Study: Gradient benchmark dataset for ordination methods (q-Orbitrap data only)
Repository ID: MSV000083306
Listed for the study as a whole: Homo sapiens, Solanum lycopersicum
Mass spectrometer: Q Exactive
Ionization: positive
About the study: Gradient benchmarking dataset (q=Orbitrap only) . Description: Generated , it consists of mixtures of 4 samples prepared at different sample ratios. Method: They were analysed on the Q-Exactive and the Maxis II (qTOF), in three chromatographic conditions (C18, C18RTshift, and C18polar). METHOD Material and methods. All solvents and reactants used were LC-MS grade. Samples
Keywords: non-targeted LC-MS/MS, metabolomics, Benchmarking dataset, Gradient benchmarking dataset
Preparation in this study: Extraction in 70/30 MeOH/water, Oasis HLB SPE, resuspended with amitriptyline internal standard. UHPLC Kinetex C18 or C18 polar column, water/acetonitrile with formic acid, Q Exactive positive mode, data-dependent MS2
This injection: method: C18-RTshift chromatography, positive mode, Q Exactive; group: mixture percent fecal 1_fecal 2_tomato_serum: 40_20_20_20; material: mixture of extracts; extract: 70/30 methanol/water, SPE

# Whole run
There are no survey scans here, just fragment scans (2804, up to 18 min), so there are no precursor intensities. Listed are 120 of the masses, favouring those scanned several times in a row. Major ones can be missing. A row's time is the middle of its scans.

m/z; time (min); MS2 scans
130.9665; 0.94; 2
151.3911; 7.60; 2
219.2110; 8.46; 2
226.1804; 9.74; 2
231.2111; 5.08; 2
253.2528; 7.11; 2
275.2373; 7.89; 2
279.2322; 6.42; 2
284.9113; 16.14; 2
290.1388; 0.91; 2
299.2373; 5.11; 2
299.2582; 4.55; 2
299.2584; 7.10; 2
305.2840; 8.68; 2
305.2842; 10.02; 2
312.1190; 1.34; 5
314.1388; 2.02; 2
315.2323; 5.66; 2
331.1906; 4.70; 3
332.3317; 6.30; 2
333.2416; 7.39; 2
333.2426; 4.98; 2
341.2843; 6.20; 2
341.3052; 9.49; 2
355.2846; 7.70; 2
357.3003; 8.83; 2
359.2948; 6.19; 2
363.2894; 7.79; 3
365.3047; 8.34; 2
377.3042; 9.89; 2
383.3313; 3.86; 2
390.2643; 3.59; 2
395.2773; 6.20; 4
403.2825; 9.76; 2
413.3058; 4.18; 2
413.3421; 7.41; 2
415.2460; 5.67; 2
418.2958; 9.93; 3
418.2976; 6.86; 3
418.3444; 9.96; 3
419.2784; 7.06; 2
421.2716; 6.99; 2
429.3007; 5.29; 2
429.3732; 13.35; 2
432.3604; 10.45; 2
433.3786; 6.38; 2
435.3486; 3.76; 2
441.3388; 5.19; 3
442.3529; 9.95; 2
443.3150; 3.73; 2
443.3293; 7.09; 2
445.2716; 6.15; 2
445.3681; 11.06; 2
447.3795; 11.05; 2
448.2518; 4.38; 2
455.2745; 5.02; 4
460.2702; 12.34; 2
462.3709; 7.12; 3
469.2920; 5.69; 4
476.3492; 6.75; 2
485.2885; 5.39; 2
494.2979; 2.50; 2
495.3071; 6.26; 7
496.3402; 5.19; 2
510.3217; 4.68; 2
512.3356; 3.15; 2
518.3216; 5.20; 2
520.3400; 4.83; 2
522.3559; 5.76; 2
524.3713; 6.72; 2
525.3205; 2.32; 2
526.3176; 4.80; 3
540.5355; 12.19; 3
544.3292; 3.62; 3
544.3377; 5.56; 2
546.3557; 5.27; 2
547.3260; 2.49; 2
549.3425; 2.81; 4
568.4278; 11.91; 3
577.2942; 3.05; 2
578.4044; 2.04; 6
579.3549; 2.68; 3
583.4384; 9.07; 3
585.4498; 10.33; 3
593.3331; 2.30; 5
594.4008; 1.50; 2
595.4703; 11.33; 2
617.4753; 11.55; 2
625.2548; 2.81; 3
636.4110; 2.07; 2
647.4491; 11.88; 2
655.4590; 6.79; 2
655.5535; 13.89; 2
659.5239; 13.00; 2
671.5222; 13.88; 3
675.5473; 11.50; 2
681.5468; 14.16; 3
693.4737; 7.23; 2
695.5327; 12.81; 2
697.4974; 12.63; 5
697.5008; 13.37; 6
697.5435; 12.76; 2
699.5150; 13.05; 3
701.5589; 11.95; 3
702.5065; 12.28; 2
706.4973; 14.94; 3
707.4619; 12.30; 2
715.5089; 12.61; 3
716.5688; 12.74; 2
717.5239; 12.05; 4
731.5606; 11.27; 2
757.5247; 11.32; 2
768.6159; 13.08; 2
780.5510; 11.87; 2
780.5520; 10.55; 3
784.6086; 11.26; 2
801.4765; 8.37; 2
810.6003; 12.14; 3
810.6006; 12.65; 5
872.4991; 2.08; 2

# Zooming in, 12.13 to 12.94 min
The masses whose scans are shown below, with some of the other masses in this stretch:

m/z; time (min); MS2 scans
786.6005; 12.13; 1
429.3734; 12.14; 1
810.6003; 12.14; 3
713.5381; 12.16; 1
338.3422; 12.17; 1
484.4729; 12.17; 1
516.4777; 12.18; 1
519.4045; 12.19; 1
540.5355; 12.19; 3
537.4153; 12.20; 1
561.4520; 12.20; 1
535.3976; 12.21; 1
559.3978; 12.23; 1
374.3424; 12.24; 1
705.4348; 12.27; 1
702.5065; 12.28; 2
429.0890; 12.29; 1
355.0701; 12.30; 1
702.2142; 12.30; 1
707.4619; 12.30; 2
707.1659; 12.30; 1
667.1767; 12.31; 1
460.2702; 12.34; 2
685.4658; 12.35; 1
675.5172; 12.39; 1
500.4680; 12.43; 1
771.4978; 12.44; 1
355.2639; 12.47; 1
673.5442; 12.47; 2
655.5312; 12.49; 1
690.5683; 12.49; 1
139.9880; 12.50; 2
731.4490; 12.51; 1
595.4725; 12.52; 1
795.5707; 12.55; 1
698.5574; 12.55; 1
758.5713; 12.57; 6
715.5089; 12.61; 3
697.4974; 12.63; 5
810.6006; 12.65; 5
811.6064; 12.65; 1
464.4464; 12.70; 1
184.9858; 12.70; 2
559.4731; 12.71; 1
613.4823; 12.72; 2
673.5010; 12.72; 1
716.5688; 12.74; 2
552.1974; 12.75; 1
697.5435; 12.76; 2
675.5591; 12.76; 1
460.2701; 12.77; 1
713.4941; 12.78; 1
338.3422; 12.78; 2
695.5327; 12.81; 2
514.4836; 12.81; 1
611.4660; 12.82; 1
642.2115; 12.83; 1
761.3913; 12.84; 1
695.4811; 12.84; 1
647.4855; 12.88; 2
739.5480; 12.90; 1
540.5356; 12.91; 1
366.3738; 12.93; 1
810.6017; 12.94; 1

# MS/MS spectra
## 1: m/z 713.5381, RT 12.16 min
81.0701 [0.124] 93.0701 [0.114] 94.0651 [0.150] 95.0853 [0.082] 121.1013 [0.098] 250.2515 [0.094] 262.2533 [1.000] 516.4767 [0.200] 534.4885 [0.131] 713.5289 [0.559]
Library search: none. Formula: undetermined. By mass alone: 95.0853 C7H11+, 94.0651 C6H8N+, 93.0701 C7H9+, 81.0701 C6H9+.

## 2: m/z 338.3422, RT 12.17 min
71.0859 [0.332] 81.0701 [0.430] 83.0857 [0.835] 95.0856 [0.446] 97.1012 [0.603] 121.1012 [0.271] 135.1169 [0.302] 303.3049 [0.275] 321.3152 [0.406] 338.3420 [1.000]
Ion C22H44NO+, likely [M+H]+ of C22H43NO; structure open. Confidence 0.97.
Fragment ions: 338.3420 C22H44NO+ (precursor) | 321.3152 C22H41O+ | 303.3049 C22H39+ | 97.1012 C7H13+ | 95.0856 C7H11+ | 83.0857 C6H11+ | 81.0701 C6H9+ | 71.0859 C5H11+

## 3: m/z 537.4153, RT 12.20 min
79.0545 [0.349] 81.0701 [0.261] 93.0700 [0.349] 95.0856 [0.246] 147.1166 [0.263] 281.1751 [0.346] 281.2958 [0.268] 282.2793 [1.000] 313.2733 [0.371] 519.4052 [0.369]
Ion C32H57O6+, likely [M+H]+ of C32H56O6; structure open. Confidence 0.72.
Fragment ions: 519.4052 C32H55O5+ | 313.2733 C19H37O3+ | 281.1751 C16H25O4+ | 147.1166 C11H15+ | 95.0856 C7H11+ | 93.0700 C7H9+ | 81.0701 C6H9+ | 79.0545 C6H7+

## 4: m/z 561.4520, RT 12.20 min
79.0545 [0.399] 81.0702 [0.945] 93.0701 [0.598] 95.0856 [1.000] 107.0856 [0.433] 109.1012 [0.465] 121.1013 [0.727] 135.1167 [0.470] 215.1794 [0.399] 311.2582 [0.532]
Tentative composition C35H61O5+.
Fragment ions: 311.2582 C19H35O3+ | 215.1794 C16H23+ | 109.1012 C8H13+ | 107.0856 C8H11+ | 95.0856 C7H11+ | 93.0701 C7H9+ | 81.0702 C6H9+ | 79.0545 C6H7+

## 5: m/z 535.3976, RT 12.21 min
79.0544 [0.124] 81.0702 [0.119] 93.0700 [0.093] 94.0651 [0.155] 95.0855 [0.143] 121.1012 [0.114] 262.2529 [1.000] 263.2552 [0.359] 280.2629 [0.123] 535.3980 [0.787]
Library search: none. Formula: undetermined. By mass alone: 95.0855 C7H11+, 94.0651 C6H8N+, 93.0700 C7H9+, 81.0702 C6H9+, 79.0544 C6H7+.

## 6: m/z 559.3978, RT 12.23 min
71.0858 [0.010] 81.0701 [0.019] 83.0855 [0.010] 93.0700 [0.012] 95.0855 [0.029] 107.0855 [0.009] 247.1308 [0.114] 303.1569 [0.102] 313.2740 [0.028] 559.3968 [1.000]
Elutes with scan 3, and the two masses fit one molecule, C32H56O6, as [M+H]+ there and [M+Na]+ here. So this ion is probably C32H56NaO6+.
Fragment ions: 559.3968 C32H56NaO6+ (precursor) | 313.2740 C19H37O3+ | 303.1569 C16H24NaO4+ | 247.1308 C13H20NaO3+ | 107.0855 C8H11+ | 95.0855 C7H11+ | 93.0700 C7H9+ | 83.0855 C6H11+ | 81.0701 C6H9+ | 71.0858 C5H11+

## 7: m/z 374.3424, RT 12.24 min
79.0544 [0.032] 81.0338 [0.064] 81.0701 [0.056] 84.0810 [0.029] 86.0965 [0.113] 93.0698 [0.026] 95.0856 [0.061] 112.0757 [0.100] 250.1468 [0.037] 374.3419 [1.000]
Ion C25H44NO+, likely [M+H]+ of C25H43NO; structure open. Confidence 0.97.
Fragment ions: 374.3419 C25H44NO+ (precursor) | 112.0757 C6H10NO+ | 95.0856 C7H11+ | 93.0698 C7H9+ | 86.0965 C5H12N+ | 84.0810 C5H10N+ | 81.0701 C6H9+ | 81.0338 C5H5O+ | 79.0544 C6H7+

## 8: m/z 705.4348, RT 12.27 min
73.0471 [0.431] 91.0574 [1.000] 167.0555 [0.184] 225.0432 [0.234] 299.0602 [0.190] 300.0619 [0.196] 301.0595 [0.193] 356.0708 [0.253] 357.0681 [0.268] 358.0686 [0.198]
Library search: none. Formula: undetermined.

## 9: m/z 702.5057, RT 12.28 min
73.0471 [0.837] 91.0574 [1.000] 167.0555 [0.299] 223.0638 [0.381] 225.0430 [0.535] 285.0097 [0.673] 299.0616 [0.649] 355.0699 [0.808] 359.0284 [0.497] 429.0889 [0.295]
Likely siloxane background ion. Confidence 0.95.

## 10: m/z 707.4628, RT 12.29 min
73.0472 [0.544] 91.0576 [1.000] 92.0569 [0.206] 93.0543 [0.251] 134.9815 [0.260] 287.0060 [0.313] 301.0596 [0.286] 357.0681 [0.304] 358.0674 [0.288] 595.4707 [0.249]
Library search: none. Formula: undetermined. By mass alone: 93.0543 C3H9O3+.

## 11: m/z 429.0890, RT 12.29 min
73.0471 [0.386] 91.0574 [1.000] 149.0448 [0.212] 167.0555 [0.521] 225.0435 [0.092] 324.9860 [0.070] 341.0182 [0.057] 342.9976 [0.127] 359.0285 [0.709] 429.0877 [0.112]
Likely siloxane background ion. Confidence 0.95.

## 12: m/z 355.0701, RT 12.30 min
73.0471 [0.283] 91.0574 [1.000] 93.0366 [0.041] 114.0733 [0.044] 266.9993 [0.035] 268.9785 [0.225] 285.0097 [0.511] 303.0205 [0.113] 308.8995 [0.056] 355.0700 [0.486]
Likely siloxane background ion. Confidence 0.95.

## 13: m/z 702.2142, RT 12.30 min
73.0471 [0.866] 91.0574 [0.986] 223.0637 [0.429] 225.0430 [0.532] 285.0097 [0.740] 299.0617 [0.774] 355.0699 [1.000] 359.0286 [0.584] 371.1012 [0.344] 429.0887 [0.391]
Likely siloxane background ion. Confidence 0.95.

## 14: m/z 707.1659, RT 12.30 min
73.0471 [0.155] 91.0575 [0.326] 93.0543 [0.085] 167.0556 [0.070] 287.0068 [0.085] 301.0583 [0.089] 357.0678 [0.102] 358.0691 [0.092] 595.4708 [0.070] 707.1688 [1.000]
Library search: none. Formula: undetermined. By mass alone: 93.0543 C3H9O3+.

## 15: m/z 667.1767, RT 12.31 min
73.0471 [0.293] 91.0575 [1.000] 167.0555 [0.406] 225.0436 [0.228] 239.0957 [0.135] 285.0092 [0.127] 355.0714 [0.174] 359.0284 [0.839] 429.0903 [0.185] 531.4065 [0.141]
Likely siloxane background ion. Confidence 0.95.

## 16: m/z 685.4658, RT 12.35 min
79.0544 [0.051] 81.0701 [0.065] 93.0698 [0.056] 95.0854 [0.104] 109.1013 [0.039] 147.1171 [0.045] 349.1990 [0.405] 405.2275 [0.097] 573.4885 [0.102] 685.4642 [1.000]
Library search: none. Formula candidates: C39H66NaO8+, score 0.55. If right, neutral C39H66O8, [M+Na]+. Under C39H66NaO8+: assigned product ions: 573.4885 C37H65O4+, 405.2275 C23H33O6+, 349.1990 C18H30NaO5+, 147.1171 C11H15+, 109.1013 C8H13+, 95.0854 C7H11+, 93.0698 C7H9+, 81.0701 C6H9+, 79.0544 C6H7+.

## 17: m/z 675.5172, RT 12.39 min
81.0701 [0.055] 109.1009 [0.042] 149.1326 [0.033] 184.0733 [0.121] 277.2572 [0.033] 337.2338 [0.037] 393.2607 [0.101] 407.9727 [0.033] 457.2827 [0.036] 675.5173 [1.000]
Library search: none. Formula: undetermined. By mass alone: 149.1326 C11H17+, 109.1009 C8H13+, 81.0701 C6H9+.

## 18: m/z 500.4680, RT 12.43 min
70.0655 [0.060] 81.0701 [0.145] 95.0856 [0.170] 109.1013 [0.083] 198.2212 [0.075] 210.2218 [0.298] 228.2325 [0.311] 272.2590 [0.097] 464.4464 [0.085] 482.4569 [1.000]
A weak lead: Cer 30:0;O3, C30H61NO4, [M+H]+. Confidence 0.50.
Fragment ions: 482.4569 C30H60NO3+ | 464.4464 C30H58NO2+ | 272.2590 C16H34NO2+ | 228.2325 C14H30NO+ | 210.2218 C14H28N+ | 198.2212 C13H28N+ | 109.1013 C8H13+ | 95.0856 C7H11+ | 81.0701 C6H9+ | 70.0655 C4H8N+

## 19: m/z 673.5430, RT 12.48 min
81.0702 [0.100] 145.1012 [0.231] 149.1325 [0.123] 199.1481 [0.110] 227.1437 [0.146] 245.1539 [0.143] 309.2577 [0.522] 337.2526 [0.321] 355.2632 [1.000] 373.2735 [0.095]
Ion C42H73O6+, likely [M+H]+ of C42H72O6; structure open. Confidence 0.77.
Structure candidates for C42H72O6 [M+H]+, most likely first: CCCCCCC(O)CCCCCCCCCCC(=O)OC1CCC2(C)C(CCC3C2CC(=O)C2(C)C(C(C)CCC(=O)O)CCC32)C1 (in silico) (9%) | CCCCCCCCC=CCCCCCCCC(=O)OC1CCC2(C)C(C1)CC(O)C1C2CC(O)C2(C)C(C(C)CCC(=O)O)CCC12 (3%) | something else (88%)
Fragment ions: 373.2735 C24H37O3+ | 355.2632 C24H35O2+ | 337.2526 C24H33O+ | 309.2577 C23H33+ | 245.1539 C16H21O2+ | 227.1437 C16H19O+ | 199.1481 C15H19+ | 149.1325 C11H17+ | 145.1012 C11H13+ | 81.0702 C6H9+

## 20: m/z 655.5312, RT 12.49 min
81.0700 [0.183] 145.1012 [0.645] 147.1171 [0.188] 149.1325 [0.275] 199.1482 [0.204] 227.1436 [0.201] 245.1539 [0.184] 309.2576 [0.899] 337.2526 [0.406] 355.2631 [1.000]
Elutes with scan 19, and the two masses fit one molecule, C42H72O6, as [M+H]+ there and [M+H-H2O]+ here. That would make the ion C42H71O5+.
Structure candidates for C42H70O5 [M+H]+, most likely first: 12-keto lithocholic acid-oleic acid, CCCCCCCCC=CCCCCCCCC(=O)OC1CCC2(C)C(CCC3C2CC(=O)C2(C)C(C(C)CCC(=O)O)CCC32)C1 (in silico) (15%) | something else (85%)
Fragment ions: 355.2631 C24H35O2+ | 337.2526 C24H33O+ | 309.2576 C23H33+ | 245.1539 C16H21O2+ | 227.1436 C16H19O+ | 199.1482 C15H19+ | 149.1325 C11H17+ | 147.1171 C11H15+ | 145.1012 C11H13+ | 81.0700 C6H9+

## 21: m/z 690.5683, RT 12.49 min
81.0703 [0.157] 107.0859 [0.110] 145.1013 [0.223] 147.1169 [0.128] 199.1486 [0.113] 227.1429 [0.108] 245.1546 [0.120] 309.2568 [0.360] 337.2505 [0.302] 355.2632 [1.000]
Appears at about the same time as scan 19, and the two masses fit one molecule, C42H72O6, as [M+H]+ there and [M+NH4]+ here. The ion is then C42H76NO6+.
Structure candidates for C42H72O6 [M+NH4]+, most likely first: CCCCCCCCC=CCCCCCCCC(=O)OC1CCC2(C)C(C1)CC(O)C1C2CC(O)C2(C)C(C(C)CCC(=O)O)CCC12 (12%) | CCCCCCC(O)CCCCCCCCCCC(=O)OC1CCC2(C)C(CCC3C2CC(=O)C2(C)C(C(C)CCC(=O)O)CCC32)C1 (in silico) (5%) | something else (83%)
Fragment ions: 355.2632 C24H35O2+ | 309.2568 C23H33+ | 245.1546 C16H21O2+ | 227.1429 C16H19O+ | 199.1486 C15H19+ | 147.1169 C11H15+ | 145.1013 C11H13+ | 107.0859 C8H11+ | 81.0703 C6H9+

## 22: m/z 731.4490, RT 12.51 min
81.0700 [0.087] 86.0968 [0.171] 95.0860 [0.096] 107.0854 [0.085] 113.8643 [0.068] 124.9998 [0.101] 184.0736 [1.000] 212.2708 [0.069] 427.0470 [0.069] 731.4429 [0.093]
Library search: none. Formula: undetermined. By mass alone: 107.0854 C8H11+, 95.0860 C7H11+, 86.0968 C5H12N+, 81.0700 C6H9+.

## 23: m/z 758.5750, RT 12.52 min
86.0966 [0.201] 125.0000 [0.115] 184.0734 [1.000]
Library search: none. Formula candidates: C40H81NNaO10+, score 0.14. By mass alone: 86.0966 C5H12N+.

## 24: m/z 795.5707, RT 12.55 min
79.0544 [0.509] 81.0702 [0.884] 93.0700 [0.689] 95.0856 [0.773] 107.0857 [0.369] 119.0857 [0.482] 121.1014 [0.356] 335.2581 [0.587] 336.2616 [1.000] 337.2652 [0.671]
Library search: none. Formula: undetermined. By mass alone: 119.0857 C9H11+, 107.0857 C8H11+, 95.0856 C7H11+, 93.0700 C7H9+, 81.0702 C6H9+, 79.0544 C6H7+.

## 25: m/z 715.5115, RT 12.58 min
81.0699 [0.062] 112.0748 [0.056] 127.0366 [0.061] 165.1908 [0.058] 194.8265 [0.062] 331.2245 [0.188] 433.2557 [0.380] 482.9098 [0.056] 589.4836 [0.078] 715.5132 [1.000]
Tentative composition C41H72NaO8+. This ion alone may not settle the call. Confidence 0.65.
Fragment ions: 715.5132 C41H72NaO8+ (precursor) | 589.4836 C37H65O5+ | 433.2557 C23H38NaO6+ | 331.2245 C19H32NaO3+ | 127.0366 C4H8NaO3+ | 81.0699 C6H9+

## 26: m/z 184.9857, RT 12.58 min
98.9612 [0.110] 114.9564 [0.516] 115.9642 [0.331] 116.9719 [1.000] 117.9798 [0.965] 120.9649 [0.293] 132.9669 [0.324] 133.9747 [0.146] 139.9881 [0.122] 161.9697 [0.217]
Likely inorganic or metal-containing ion. Confidence 0.80.

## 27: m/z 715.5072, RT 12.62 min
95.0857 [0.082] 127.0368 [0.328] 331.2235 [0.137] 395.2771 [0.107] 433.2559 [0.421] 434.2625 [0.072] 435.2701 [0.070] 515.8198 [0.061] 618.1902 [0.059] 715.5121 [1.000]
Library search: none. Formula: undetermined. By mass alone: 95.0857 C7H11+.

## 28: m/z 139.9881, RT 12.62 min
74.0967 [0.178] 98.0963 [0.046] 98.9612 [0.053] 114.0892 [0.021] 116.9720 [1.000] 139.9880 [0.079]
Likely inorganic or metal-containing ion. A better scan would help confirm this. Confidence 0.78.

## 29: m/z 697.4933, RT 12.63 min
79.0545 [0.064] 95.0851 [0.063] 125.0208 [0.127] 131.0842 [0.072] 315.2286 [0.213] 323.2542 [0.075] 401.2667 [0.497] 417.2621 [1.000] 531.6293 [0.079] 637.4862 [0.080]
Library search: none. Formula: undetermined. By mass alone: 95.0851 C7H11+, 79.0545 C6H7+.

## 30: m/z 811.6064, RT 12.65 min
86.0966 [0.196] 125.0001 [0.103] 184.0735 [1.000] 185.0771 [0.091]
Probably PC 38:4, C46H84NO8P, as [M+H]+. What was isolated is the M+1 isotope of that ion. Confidence 0.84.

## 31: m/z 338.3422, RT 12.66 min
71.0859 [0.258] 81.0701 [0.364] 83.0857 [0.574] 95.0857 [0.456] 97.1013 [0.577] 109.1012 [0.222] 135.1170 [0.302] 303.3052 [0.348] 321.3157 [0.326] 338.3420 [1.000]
Ion C22H44NO+, likely [M+H]+ of C22H43NO; structure open. Confidence 0.97.
Fragment ions: 338.3420 C22H44NO+ (precursor) | 321.3157 C22H41O+ | 303.3052 C22H39+ | 109.1012 C8H13+ | 97.1013 C7H13+ | 95.0857 C7H11+ | 83.0857 C6H11+ | 81.0701 C6H9+ | 71.0859 C5H11+

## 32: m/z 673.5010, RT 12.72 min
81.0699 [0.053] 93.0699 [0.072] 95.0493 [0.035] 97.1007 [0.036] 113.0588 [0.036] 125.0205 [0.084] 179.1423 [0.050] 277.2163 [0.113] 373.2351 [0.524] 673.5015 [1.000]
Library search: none. Formula: undetermined. By mass alone: 95.0493 C6H7O+, 93.0699 C7H9+, 81.0699 C6H9+.

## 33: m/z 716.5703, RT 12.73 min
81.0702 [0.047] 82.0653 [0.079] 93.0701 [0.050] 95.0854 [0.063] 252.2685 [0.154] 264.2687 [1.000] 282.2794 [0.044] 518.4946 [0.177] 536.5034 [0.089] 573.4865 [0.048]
Probably HexCer 34:1;O3, C40H77NO9, as [M+H]+. Confidence 0.71.
Fragment ions: 573.4865 C37H65O4+ | 536.5034 C34H66NO3+ | 518.4946 C34H64NO2+ | 282.2794 C18H36NO+ | 264.2687 C18H34N+ | 252.2685 C17H34N+ | 95.0854 C7H11+ | 93.0701 C7H9+ | 82.0653 C5H8N+ | 81.0702 C6H9+

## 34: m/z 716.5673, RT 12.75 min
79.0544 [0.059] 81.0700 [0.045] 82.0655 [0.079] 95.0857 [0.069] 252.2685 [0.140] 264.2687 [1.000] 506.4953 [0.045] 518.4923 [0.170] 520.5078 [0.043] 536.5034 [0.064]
Probably HexCer 34:1;O3, C40H77NO9, as [M+H]+. Confidence 0.71.
Fragment ions: 536.5034 C34H66NO3+ | 520.5078 C34H66NO2+ | 518.4923 C34H64NO2+ | 264.2687 C18H34N+ | 252.2685 C17H34N+ | 95.0857 C7H11+ | 82.0655 C5H8N+ | 81.0700 C6H9+ | 79.0544 C6H7+

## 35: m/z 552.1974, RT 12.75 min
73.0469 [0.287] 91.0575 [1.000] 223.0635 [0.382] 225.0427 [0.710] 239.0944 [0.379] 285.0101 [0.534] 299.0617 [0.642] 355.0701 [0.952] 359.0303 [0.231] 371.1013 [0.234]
Likely siloxane background ion. Confidence 0.95.

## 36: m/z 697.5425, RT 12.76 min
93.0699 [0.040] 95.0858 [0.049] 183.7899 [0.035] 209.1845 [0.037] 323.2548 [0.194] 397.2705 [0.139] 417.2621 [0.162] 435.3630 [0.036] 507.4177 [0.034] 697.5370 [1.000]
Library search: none. Formula: undetermined. By mass alone: 95.0858 C7H11+, 93.0699 C7H9+.

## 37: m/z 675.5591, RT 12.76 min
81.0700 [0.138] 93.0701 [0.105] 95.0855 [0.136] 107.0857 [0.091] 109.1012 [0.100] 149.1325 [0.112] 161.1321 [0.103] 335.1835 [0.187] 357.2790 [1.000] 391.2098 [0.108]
Ion C42H75O6+, likely [M+H]+ of C42H74O6; structure open. A better scan would help confirm this. Confidence 0.70.
Fragment ions: 357.2790 C24H37O2+ | 161.1321 C12H17+ | 149.1325 C11H17+ | 109.1012 C8H13+ | 107.0857 C8H11+ | 95.0855 C7H11+ | 93.0701 C7H9+ | 81.0700 C6H9+

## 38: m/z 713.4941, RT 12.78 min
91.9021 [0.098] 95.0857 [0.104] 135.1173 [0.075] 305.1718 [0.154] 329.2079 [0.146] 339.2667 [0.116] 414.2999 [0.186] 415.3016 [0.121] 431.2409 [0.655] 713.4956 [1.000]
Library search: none. Formula: undetermined. By mass alone: 95.0857 C7H11+.

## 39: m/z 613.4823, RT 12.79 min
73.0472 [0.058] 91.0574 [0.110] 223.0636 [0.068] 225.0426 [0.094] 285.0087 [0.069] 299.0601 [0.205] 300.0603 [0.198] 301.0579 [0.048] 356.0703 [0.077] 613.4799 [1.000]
Likely siloxane background ion. Confidence 0.95.

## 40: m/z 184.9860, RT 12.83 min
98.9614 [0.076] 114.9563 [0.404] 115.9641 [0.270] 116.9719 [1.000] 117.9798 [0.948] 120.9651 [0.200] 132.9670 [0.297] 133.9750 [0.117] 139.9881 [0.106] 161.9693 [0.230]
Likely inorganic or metal-containing ion. Confidence 0.80.

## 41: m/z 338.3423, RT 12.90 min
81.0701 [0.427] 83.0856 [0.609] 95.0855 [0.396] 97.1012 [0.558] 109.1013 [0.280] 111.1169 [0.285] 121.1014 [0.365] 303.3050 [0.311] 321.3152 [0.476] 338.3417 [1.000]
Ion C22H44NO+, likely [M+H]+ of C22H43NO; structure open. Confidence 0.96.
Fragment ions: 338.3417 C22H44NO+ (precursor) | 321.3152 C22H41O+ | 303.3050 C22H39+ | 111.1169 C8H15+ | 109.1013 C8H13+ | 97.1012 C7H13+ | 95.0855 C7H11+ | 83.0856 C6H11+ | 81.0701 C6H9+

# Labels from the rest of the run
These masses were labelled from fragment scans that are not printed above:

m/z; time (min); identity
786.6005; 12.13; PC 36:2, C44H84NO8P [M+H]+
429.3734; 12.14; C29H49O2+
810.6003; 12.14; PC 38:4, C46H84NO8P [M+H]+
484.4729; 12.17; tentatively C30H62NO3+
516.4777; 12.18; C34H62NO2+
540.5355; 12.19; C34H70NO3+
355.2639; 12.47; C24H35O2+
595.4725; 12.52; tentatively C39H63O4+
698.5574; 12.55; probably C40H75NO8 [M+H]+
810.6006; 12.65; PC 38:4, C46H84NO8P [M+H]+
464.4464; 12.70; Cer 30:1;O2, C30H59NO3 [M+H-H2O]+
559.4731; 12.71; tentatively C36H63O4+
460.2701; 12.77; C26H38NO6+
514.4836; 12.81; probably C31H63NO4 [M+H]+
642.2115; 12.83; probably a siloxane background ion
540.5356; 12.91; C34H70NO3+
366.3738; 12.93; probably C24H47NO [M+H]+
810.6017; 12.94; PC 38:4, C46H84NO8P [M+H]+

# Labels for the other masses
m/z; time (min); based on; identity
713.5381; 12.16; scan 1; unknown
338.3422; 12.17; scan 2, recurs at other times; probably C22H43NO [M+H]+ (perhaps background, or a peak's tail)
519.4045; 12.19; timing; probably [M+H-H2O]+ of the molecule that gives 537.4153 (C32H56O6)
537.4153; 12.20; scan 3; probably C32H56O6 [M+H]+
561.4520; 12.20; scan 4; tentatively C35H61O5+
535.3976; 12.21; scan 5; unknown
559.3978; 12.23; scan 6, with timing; probably [M+Na]+ of the molecule that gives 537.4153 (C32H56O6)
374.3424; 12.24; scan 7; probably C25H43NO [M+H]+
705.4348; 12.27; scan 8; unknown
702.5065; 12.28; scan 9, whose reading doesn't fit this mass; unknown
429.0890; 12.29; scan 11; probably a siloxane background ion
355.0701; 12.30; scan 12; probably a siloxane background ion
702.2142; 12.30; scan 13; probably a siloxane background ion
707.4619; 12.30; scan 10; unknown
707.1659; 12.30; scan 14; unknown
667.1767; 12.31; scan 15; probably a siloxane background ion
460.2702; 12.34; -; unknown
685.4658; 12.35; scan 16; unknown
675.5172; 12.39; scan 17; unknown
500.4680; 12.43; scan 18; tentatively Cer 30:0;O3, C30H61NO4 [M+H]+
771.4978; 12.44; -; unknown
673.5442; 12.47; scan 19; probably C42H72O6 [M+H]+
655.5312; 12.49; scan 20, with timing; probably [M+H-H2O]+ of the molecule that gives 673.5442 (C42H72O6)
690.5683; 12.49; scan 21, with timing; probably [M+NH4]+ of the molecule that gives 673.5442 (C42H72O6)
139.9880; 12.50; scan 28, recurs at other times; probably an inorganic or metal-containing ion (perhaps background, or a peak's tail)
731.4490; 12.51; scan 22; unknown
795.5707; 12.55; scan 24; unknown
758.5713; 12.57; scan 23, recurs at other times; unknown (perhaps background, or a peak's tail)
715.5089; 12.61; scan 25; tentatively C41H72NaO8+
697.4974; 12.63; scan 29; unknown
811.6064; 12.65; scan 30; perhaps an isotope peak of C46H85NO8P+
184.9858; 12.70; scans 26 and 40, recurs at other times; probably an inorganic or metal-containing ion (perhaps background, or a peak's tail)
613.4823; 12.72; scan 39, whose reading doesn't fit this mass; unknown
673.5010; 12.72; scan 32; unknown
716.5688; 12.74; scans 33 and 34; likely HexCer 34:1;O3, C40H77NO9 [M+H]+
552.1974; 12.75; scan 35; probably a siloxane background ion
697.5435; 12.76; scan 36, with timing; probably [M+Na]+ of the molecule that gives 675.5591 (C42H74O6)
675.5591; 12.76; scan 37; probably C42H74O6 [M+H]+
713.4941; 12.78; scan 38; unknown
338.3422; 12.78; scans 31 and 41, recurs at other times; probably C22H43NO [M+H]+ (perhaps background, or a peak's tail)
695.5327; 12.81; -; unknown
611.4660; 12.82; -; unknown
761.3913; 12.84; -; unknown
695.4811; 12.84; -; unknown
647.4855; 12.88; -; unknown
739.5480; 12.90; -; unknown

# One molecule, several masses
- At 12.20 min, 3 masses probably come from one molecule, C32H56O6: 537.4153 [M+H]+, 559.3978 [M+Na]+ and 519.4045 [M+H-H2O]+.
- At 12.47 min, 3 masses probably come from one molecule, C42H72O6: 673.5442 [M+H]+, 690.5683 [M+NH4]+ and 655.5312 [M+H-H2O]+.
- At 12.76 min, 2 masses probably come from one molecule, C42H74O6: 675.5591 [M+H]+ and 697.5435 [M+Na]+.